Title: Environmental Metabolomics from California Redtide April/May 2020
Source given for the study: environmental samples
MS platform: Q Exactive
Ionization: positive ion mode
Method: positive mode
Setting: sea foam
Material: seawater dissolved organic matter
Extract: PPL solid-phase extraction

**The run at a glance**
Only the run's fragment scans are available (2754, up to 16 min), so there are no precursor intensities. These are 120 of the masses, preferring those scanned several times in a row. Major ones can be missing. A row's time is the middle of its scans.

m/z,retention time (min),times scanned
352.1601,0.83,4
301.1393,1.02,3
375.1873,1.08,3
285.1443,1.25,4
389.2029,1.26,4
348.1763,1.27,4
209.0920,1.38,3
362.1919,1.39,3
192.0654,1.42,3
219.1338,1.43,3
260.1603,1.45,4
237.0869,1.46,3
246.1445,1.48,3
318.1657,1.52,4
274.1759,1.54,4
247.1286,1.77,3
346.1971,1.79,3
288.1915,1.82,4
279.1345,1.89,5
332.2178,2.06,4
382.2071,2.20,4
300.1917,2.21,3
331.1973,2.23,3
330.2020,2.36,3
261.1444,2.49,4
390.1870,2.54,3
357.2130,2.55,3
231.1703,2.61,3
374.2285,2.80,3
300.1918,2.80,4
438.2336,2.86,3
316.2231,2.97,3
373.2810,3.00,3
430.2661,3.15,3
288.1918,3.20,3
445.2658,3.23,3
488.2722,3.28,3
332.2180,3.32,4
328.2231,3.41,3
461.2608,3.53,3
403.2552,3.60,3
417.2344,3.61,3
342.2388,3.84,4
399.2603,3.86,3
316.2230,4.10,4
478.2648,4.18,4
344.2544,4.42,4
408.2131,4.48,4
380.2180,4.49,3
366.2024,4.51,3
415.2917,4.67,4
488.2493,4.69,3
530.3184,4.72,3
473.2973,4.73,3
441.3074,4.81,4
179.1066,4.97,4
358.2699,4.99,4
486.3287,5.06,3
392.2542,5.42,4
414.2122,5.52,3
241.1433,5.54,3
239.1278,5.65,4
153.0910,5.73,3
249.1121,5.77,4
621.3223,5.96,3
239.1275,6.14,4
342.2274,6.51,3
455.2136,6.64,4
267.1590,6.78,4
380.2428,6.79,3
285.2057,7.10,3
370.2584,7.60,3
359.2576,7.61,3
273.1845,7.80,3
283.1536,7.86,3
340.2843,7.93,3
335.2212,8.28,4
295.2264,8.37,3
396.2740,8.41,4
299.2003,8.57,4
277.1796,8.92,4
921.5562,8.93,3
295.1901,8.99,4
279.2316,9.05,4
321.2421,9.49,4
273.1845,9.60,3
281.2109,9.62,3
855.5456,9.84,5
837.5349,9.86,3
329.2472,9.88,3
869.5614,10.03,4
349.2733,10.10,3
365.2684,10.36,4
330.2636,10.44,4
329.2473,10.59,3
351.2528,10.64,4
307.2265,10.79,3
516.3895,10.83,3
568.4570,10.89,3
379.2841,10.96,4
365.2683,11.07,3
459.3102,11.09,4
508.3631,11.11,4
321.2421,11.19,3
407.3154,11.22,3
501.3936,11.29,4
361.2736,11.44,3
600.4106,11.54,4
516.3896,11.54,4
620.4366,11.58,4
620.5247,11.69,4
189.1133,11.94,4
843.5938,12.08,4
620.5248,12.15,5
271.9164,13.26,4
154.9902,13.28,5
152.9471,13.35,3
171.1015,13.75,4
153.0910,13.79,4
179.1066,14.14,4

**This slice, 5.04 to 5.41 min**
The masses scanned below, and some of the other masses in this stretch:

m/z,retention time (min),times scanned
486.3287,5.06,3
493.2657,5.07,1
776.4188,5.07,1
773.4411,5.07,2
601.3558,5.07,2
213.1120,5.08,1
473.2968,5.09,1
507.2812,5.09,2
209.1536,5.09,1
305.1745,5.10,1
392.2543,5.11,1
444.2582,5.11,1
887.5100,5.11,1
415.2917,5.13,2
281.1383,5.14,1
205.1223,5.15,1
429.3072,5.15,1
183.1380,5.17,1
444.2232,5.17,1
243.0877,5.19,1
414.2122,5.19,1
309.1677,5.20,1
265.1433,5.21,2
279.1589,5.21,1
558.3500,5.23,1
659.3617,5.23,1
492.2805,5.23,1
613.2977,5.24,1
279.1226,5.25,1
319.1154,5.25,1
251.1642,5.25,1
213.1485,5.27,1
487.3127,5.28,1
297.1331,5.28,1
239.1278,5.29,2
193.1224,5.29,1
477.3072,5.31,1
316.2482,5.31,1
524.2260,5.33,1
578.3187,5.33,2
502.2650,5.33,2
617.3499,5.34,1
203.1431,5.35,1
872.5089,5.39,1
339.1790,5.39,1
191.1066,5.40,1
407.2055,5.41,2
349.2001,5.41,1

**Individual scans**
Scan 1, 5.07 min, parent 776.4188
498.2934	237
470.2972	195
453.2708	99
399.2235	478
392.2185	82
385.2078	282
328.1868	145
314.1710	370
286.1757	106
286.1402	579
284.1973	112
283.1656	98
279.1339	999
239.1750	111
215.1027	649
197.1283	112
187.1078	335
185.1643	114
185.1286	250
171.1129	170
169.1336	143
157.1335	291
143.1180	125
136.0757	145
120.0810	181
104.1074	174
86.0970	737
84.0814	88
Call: Low-mass fragments fit 171.1129 C8H15N2O2+, 169.1336 C9H17N2O+, 157.1335 C8H17N2O+, 143.1180 C7H15N2O+, 136.0757 C8H10NO+, 120.0810 C8H10N+, 104.1074 C5H14NO+, 86.0970 C5H12N+. Possible markers: 120.0810 (phenylalanine immonium), 104.1074 (choline), 86.0970 (leucine or isoleucine immonium).

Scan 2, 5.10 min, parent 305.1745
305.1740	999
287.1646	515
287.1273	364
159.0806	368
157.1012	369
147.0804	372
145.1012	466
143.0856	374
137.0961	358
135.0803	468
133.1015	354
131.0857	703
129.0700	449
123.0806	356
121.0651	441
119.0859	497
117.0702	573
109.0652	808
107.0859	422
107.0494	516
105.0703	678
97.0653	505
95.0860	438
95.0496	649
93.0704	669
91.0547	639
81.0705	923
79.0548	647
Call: Mass differences fit H2O to 287.1646. Low-mass fragments fit 157.1012 C12H13+, 143.0856 C11H11+, 137.0961 C9H13O+, 135.0803 C9H11O+, 129.0700 C10H9+, 121.0651 C8H9O+, 119.0859 C9H11+, 117.0702 C9H9+, 109.0652 C7H9O+, 107.0859 C8H11+, 107.0494 C7H7O+, 105.0703 C8H9+, 97.0653 C6H9O+, 95.0860 C7H11+, 95.0496 C6H7O+, 93.0704 C7H9+, 91.0547 C7H7+, 81.0705 C6H9+, 79.0548 C6H7+. Possible markers: 91.0547 (benzyl or tropylium).

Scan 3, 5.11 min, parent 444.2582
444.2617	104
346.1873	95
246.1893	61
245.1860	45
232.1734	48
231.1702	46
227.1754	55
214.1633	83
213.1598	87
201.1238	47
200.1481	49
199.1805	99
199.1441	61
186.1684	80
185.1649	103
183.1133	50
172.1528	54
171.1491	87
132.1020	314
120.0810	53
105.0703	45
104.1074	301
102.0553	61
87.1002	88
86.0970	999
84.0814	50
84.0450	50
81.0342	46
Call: Low-mass fragments fit 171.1491 C9H19N2O+, 132.1020 C6H14NO2+, 120.0810 C8H10N+, 104.1074 C5H14NO+, 102.0553 C4H8NO2+, 86.0970 C5H12N+. Possible markers: 104.1074 (choline), 86.0970 (leucine or isoleucine immonium).

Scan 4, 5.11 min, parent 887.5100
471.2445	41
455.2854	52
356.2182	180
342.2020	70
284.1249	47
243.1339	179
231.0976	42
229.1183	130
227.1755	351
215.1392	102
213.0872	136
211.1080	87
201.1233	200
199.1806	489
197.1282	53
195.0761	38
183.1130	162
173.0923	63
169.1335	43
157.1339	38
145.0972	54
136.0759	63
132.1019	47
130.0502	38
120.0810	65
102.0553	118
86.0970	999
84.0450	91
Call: Low-mass fragments fit 173.0923 C7H13N2O3+, 136.0759 C8H10NO+, 120.0810 C8H10N+, 102.0553 C4H8NO2+, 86.0970 C5H12N+, 84.0450 C4H6NO+. Possible markers: 86.0970 (leucine or isoleucine immonium).

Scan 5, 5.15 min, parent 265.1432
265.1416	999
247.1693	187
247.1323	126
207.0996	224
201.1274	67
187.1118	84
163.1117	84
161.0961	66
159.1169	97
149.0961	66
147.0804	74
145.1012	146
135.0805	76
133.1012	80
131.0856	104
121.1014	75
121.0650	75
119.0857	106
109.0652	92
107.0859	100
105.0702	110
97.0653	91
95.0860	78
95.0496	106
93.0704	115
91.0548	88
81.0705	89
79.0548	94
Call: Mass differences fit H2O to 247.1323, CH2O2 + H2O to 201.1274, C6H10O4 to 119.0857. Low-mass fragments fit 163.1117 C11H15O+, 159.1169 C12H15+, 149.0961 C10H13O+, 135.0805 C9H11O+, 121.0650 C8H9O+, 119.0857 C9H11+, 109.0652 C7H9O+, 107.0859 C8H11+, 105.0702 C8H9+, 97.0653 C6H9O+, 95.0860 C7H11+, 95.0496 C6H7O+, 93.0704 C7H9+, 91.0548 C7H7+, 79.0548 C6H7+. Possible markers: 91.0548 (benzyl or tropylium).

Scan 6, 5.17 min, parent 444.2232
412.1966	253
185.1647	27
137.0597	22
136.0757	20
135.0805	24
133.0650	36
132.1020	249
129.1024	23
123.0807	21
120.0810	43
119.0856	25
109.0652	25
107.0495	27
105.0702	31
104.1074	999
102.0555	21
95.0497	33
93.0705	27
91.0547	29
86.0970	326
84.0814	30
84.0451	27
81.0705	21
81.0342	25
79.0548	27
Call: Candidate ion formulas, none certain: C21H34NO9+ 0.47. Low-mass fragments fit 132.1020 C6H14NO2+, 104.1074 C5H14NO+, 86.0970 C5H12N+. Possible markers: 104.1074 (choline), 86.0970 (leucine or isoleucine immonium).

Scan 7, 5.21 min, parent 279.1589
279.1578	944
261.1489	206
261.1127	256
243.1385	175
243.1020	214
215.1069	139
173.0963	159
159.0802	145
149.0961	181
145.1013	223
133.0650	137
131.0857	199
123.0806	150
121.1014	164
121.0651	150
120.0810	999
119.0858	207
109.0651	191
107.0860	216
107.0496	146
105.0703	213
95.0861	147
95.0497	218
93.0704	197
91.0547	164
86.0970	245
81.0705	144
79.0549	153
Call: Mass differences fit H2O to 261.1489, 2 H2O to 243.1385. Low-mass fragments fit 159.0802 C11H11O+, 149.0961 C10H13O+, 121.0651 C8H9O+, 120.0810 C8H10N+, 119.0858 C9H11+, 109.0651 C7H9O+, 107.0860 C8H11+, 107.0496 C7H7O+, 105.0703 C8H9+, 95.0861 C7H11+, 95.0497 C6H7O+, 93.0704 C7H9+, 91.0547 C7H7+, 86.0970 C5H12N+, 81.0705 C6H9+. Possible markers: 120.0810 (phenylalanine immonium), 91.0547 (benzyl or tropylium), 86.0970 (leucine or isoleucine immonium).

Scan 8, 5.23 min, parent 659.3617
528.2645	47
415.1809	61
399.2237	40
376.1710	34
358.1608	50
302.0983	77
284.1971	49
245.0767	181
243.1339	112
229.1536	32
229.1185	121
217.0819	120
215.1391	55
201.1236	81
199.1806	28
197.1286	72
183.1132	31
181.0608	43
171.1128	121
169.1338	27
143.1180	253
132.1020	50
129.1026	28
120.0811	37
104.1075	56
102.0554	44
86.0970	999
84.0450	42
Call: Low-mass fragments fit 171.1128 C8H15N2O2+, 143.1180 C7H15N2O+, 132.1020 C6H14NO2+, 104.1075 C5H14NO+, 86.0970 C5H12N+. Possible markers: 86.0970 (leucine or isoleucine immonium).

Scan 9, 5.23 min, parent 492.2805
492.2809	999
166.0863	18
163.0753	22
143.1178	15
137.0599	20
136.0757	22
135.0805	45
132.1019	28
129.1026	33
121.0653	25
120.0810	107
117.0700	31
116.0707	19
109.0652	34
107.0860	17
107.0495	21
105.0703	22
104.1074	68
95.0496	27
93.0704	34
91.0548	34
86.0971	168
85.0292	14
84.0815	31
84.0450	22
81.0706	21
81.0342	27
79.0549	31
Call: Low-mass fragments fit 143.1178 C7H15N2O+, 137.0599 C8H9O2+, 136.0757 C8H10NO+, 135.0805 C9H11O+, 132.1019 C6H14NO2+, 129.1026 C6H13N2O+, 121.0653 C8H9O+, 120.0810 C8H10N+, 117.0700 C9H9+, 116.0707 C5H10NO2+, 109.0652 C7H9O+, 107.0860 C8H11+, 107.0495 C7H7O+, 105.0703 C8H9+, 104.1074 C5H14NO+, 95.0496 C6H7O+, 93.0704 C7H9+, 91.0548 C7H7+, 86.0971 C5H12N+. Possible markers: 120.0810 (phenylalanine immonium), 104.1074 (choline), 91.0548 (benzyl or tropylium).

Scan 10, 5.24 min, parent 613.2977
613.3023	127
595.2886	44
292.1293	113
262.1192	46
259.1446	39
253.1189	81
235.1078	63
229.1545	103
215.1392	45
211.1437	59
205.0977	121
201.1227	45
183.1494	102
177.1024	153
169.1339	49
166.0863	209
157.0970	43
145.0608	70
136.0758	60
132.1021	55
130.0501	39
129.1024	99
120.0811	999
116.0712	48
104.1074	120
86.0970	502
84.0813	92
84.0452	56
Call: Candidate ion formulas, none certain: C30H41N6O8+ 0.27; C29H45N2O12+ 0.26. Low-mass fragments fit 145.0608 C5H9N2O3+, 136.0758 C8H10NO+, 132.1021 C6H14NO2+, 129.1024 C6H13N2O+, 120.0811 C8H10N+, 104.1074 C5H14NO+, 86.0970 C5H12N+, 84.0813 C5H10N+. Possible markers: 120.0811 (phenylalanine immonium), 86.0970 (leucine or isoleucine immonium).

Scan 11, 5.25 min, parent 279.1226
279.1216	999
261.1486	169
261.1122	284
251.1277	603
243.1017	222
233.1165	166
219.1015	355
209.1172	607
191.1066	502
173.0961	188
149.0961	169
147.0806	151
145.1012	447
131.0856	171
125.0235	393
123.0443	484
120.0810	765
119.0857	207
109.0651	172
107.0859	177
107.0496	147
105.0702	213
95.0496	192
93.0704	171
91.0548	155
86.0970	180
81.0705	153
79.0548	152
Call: Mass differences fit H2O to 261.1122, CO to 251.1277, 2 H2O to 243.1017, C2H4O2 to 219.1015. Low-mass fragments fit 149.0961 C10H13O+, 125.0235 C6H5O3+, 123.0443 C7H7O2+, 120.0810 C8H10N+, 119.0857 C9H11+, 109.0651 C7H9O+, 107.0859 C8H11+, 107.0496 C7H7O+, 105.0702 C8H9+, 95.0496 C6H7O+, 93.0704 C7H9+, 91.0548 C7H7+, 86.0970 C5H12N+, 79.0548 C6H7+. Possible markers: 120.0810 (phenylalanine immonium), 91.0548 (benzyl or tropylium), 86.0970 (leucine or isoleucine immonium).

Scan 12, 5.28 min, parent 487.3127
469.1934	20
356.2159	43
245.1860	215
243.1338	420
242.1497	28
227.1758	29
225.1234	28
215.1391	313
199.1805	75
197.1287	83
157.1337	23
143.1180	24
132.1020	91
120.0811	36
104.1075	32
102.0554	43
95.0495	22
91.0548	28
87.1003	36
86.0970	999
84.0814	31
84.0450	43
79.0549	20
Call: Ion C23H43N4O7+, likely [M+H]+ of C23H42N4O7; structure open. Confidence 0.97.
Annotated peaks:
  245.1860 = C12H25N2O3+
  243.1338 = C11H19N2O4+
  215.1391 = C10H19N2O3+
  199.1805 = C11H23N2O+
  197.1287 = C10H17N2O2+
  132.1020 = C6H14NO2+
  102.0554 = C4H8NO2+
  86.0970 = C5H12N+
  84.0450 = C4H6NO+

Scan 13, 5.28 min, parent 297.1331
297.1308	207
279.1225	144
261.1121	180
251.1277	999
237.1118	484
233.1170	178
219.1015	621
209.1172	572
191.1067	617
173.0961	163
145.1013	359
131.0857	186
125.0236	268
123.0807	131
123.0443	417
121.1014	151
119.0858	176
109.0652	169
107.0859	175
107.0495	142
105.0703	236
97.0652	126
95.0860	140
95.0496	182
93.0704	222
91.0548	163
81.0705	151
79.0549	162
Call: Ion C15H21O6+, likely [M+H]+ of C15H20O6; structure open. Confidence 0.87.
Annotated peaks:
  297.1308 = C15H21O6+ (precursor)
  279.1225 = C15H19O5+
  261.1121 = C15H17O4+
  251.1277 = C14H19O4+
  237.1118 = C13H17O4+
  233.1170 = C14H17O3+
  219.1015 = C13H15O3+
  209.1172 = C12H17O3+
  191.1067 = C12H15O2+
  173.0961 = C12H13O+
  125.0236 = C6H5O3+
  123.0443 = C7H7O2+
  119.0858 = C9H11+
  109.0652 = C7H9O+
  107.0859 = C8H11+
  107.0495 = C7H7O+
  105.0703 = C8H9+
  97.0652 = C6H9O+
  95.0860 = C7H11+
  95.0496 = C6H7O+
  93.0704 = C7H9+
  91.0548 = C7H7+
  81.0705 = C6H9+
  79.0549 = C6H7+

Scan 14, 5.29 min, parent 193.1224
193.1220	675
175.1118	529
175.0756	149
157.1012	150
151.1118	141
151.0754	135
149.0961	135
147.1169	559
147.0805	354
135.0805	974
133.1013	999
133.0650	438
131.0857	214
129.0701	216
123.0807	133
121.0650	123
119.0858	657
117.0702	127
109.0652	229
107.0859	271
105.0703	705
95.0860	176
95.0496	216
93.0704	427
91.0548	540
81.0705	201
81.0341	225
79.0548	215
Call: The ion is C12H17O2+. Confidence 1.00.
Annotated peaks:
  193.1220 = C12H17O2+ (precursor)
  175.1118 = C12H15O+
  157.1012 = C12H13+
  151.1118 = C10H15O+
  151.0754 = C9H11O2+
  149.0961 = C10H13O+
  147.1169 = C11H15+
  147.0805 = C10H11O+
  135.0805 = C9H11O+
  133.0650 = C9H9O+
  129.0701 = C10H9+
  121.0650 = C8H9O+
  119.0858 = C9H11+
  117.0702 = C9H9+
  109.0652 = C7H9O+
  107.0859 = C8H11+
  105.0703 = C8H9+
  95.0860 = C7H11+
  95.0496 = C6H7O+
  93.0704 = C7H9+
  91.0548 = C7H7+
  81.0705 = C6H9+
  81.0341 = C5H5O+
  79.0548 = C6H7+

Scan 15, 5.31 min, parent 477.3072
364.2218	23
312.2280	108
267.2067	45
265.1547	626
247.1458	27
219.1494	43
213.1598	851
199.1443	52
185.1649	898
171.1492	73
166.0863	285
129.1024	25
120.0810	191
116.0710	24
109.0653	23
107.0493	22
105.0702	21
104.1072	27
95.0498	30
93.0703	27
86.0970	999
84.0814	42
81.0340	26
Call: Ion C25H41N4O5+, likely [M+H]+ of C25H40N4O5; structure open. Confidence 0.99. Class: Polypeptides.
Structure candidates for C25H40N4O5 [M+H]+, most likely first:
  CC(C)CC(N)C(=O)NC(C(=O)NC(C(=O)NC(Cc1ccccc1)C(=O)O)C(C)C)C(C)C (in silico) (11%)
  CCC(C)C(N)C(=O)NC(C(=O)NC(C(=O)NC(Cc1ccccc1)C(=O)O)C(C)C)C(C)C (in silico) (7%)
  none of these (82%)
Annotated peaks:
  312.2280 = C16H30N3O3+
  267.2067 = C15H27N2O2+
  265.1547 = C14H21N2O3+
  219.1494 = C13H19N2O+
  213.1598 = C11H21N2O2+
  199.1443 = C10H19N2O2+
  185.1649 = C10H21N2O+
  171.1492 = C9H19N2O+
  166.0863 = C9H12NO2+
  120.0810 = C8H10N+
  86.0970 = C5H12N+
  84.0814 = C5H10N+

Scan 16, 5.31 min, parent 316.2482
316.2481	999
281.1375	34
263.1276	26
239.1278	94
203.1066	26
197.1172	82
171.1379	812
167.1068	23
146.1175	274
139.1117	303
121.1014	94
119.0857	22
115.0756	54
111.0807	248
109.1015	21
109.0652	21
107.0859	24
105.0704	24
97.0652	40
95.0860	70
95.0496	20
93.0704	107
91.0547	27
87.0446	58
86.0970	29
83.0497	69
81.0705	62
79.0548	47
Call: Tentative composition C17H34NO4+. Confidence 0.86.
Annotated peaks:
  316.2481 = C17H34NO4+ (precursor)
  171.1379 = C10H19O2+
  146.1175 = C7H16NO2+
  139.1117 = C9H15O+
  115.0756 = C6H11O2+
  111.0807 = C7H11O+
  97.0652 = C6H9O+
  95.0860 = C7H11+
  93.0704 = C7H9+
  87.0446 = C4H7O2+
  83.0497 = C5H7O+
  81.0705 = C6H9+
  79.0548 = C6H7+

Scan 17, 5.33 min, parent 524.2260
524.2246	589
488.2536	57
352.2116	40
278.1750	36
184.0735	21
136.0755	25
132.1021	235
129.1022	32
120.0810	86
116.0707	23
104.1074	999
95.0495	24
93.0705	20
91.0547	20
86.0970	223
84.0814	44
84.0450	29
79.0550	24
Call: Candidate ion formulas, none certain: C29H34NO8+ 0.42; C21H38N3O10S+ 0.11. Low-mass fragments fit 132.1021 C6H14NO2+, 120.0810 C8H10N+, 104.1074 C5H14NO+, 86.0970 C5H12N+. Possible markers: 104.1074 (choline).

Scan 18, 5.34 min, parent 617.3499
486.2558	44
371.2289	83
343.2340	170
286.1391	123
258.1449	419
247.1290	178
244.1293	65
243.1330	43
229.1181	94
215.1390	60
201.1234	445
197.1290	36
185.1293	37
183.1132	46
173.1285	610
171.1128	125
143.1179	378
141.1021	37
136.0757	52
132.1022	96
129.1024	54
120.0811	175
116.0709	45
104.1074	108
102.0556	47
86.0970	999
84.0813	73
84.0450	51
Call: Ion C27H49N6O10+, likely [M+H]+ of C27H48N6O10; structure open. Confidence 0.98. Class: Carboxylic acids and derivatives.
Annotated peaks:
  486.2558 = C21H36N5O8+
  343.2340 = C16H31N4O4+
  286.1391 = C10H18N6O4+•
  258.1449 = C11H20N3O4+
  247.1290 = C10H19N2O5+
  244.1293 = C10H18N3O4+
  229.1181 = C10H17N2O4+
  215.1390 = C10H19N2O3+
  201.1234 = C9H17N2O3+
  183.1132 = C9H15N2O2+
  173.1285 = C8H17N2O2+
  171.1128 = C8H15N2O2+
  143.1179 = C7H15N2O+
  136.0757 = C8H10NO+
  132.1022 = C6H14NO2+
  129.1024 = C6H13N2O+
  120.0811 = C8H10N+
  116.0709 = C5H10NO2+
  104.1074 = C5H14NO+
  102.0556 = C4H8NO2+
  86.0970 = C5H12N+
  84.0813 = C5H10N+
  84.0450 = C4H6NO+

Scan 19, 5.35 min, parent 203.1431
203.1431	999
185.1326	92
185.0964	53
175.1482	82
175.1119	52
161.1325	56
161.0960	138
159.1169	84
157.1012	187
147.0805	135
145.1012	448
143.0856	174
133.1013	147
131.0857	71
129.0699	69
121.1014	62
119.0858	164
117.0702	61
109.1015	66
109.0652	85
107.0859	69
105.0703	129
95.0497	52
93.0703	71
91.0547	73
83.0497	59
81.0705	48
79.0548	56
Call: The ion is C14H19O+. Confidence 1.00.
Annotated peaks:
  203.1431 = C14H19O+ (precursor)
  185.1326 = C14H17+
  175.1482 = C13H19+
  175.1119 = C12H15O+
  161.1325 = C12H17+
  161.0960 = C11H13O+
  159.1169 = C12H15+
  157.1012 = C12H13+
  147.0805 = C10H11O+
  143.0856 = C11H11+
  129.0699 = C10H9+
  119.0858 = C9H11+
  117.0702 = C9H9+
  109.1015 = C8H13+
  109.0652 = C7H9O+
  107.0859 = C8H11+
  105.0703 = C8H9+
  95.0497 = C6H7O+
  93.0703 = C7H9+
  91.0547 = C7H7+
  83.0497 = C5H7O+
  81.0705 = C6H9+
  79.0548 = C6H7+

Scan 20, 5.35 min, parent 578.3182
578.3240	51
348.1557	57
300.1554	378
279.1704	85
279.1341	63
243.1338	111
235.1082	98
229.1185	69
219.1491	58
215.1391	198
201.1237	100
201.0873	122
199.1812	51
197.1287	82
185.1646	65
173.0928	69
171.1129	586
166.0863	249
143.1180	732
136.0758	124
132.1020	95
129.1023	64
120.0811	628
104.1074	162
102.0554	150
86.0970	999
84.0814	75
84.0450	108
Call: Ion C28H44N5O8+, likely [M+H]+ of C28H43N5O8; structure open. Confidence 0.99. Class: Carboxylic acids and derivatives.
Annotated peaks:
  578.3240 = C28H44N5O8+ (precursor)
  348.1557 = C17H22N3O5+
  300.1554 = C13H22N3O5+
  279.1704 = C15H23N2O3+
  279.1341 = C14H19N2O4+
  243.1338 = C11H19N2O4+
  235.1082 = C12H15N2O3+
  229.1185 = C10H17N2O4+
  219.1491 = C13H19N2O+
  215.1391 = C10H19N2O3+
  201.1237 = C9H17N2O3+
  201.0873 = C8H13N2O4+
  199.1812 = C11H23N2O+
  197.1287 = C10H17N2O2+
  185.1646 = C10H21N2O+
  173.0928 = C7H13N2O3+
  171.1129 = C8H15N2O2+
  166.0863 = C9H12NO2+
  143.1180 = C7H15N2O+
  136.0758 = C8H10NO+
  132.1020 = C6H14NO2+
  129.1023 = C6H13N2O+
  120.0811 = C8H10N+
  104.1074 = C5H14NO+
  102.0554 = C4H8NO2+
  86.0970 = C5H12N+
  84.0814 = C5H10N+
  84.0450 = C4H6NO+

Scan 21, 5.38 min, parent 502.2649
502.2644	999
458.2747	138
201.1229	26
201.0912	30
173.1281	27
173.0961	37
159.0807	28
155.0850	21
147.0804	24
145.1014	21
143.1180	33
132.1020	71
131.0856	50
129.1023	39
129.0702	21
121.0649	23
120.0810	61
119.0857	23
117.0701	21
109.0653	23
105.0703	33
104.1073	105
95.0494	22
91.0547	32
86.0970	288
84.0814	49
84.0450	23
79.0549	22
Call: Low-mass fragments fit 143.1180 C7H15N2O+, 132.1020 C6H14NO2+, 129.1023 C6H13N2O+, 129.0702 C10H9+, 121.0649 C8H9O+, 120.0810 C8H10N+, 119.0857 C9H11+, 117.0701 C9H9+, 109.0653 C7H9O+, 105.0703 C8H9+, 104.1073 C5H14NO+, 95.0494 C6H7O+, 91.0547 C7H7+, 86.0970 C5H12N+, 84.0814 C5H10N+, 84.0450 C4H6NO+, 79.0549 C6H7+. Possible markers: 120.0810 (phenylalanine immonium), 104.1073 (choline), 86.0970 (leucine or isoleucine immonium).

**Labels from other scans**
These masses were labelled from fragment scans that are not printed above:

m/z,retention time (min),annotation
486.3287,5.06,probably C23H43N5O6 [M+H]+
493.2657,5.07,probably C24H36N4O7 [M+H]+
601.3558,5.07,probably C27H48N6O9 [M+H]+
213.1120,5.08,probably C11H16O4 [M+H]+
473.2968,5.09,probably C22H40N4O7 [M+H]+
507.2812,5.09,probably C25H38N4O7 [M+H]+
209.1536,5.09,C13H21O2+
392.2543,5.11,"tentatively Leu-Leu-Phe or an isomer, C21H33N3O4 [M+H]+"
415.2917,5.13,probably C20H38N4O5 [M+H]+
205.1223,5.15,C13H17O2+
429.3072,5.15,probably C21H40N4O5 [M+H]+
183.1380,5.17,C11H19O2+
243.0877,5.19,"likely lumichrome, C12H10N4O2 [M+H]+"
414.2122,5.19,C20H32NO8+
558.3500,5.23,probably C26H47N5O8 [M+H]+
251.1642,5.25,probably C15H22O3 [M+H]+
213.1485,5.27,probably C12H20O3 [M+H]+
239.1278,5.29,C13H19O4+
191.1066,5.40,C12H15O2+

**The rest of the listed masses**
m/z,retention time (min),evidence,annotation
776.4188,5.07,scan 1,unknown
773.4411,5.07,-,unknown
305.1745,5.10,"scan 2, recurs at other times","unknown (perhaps background, or a peak's tail)"
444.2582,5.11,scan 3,unknown
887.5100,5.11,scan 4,unknown
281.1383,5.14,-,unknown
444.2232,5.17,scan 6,unknown
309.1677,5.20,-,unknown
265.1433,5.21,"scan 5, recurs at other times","unknown (perhaps background, or a peak's tail)"
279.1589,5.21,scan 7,unknown
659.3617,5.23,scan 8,unknown
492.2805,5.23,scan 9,unknown
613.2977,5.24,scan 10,unknown
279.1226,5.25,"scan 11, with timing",probably [M+H-H2O]+ of the molecule that gives 297.1331 (C15H20O6)
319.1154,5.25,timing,probably [M+Na]+ of the molecule that gives 297.1331 (C15H20O6)
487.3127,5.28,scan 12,probably C23H42N4O7 [M+H]+
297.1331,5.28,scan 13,probably C15H20O6 [M+H]+
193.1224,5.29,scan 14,C12H17O2+
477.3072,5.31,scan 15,probably C25H40N4O5 [M+H]+
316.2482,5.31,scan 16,tentatively C17H34NO4+
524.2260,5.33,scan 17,unknown
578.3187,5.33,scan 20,probably C28H43N5O8 [M+H]+
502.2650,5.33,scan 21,unknown
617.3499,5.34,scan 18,probably C27H48N6O10 [M+H]+
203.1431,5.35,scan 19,C14H19O+
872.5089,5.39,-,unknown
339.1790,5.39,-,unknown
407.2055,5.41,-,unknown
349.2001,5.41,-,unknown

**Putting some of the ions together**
- At 5.28 min, 3 masses probably come from one molecule, C15H20O6: 297.1331 [M+H]+, 319.1154 [M+Na]+ and 279.1226 [M+H-H2O]+.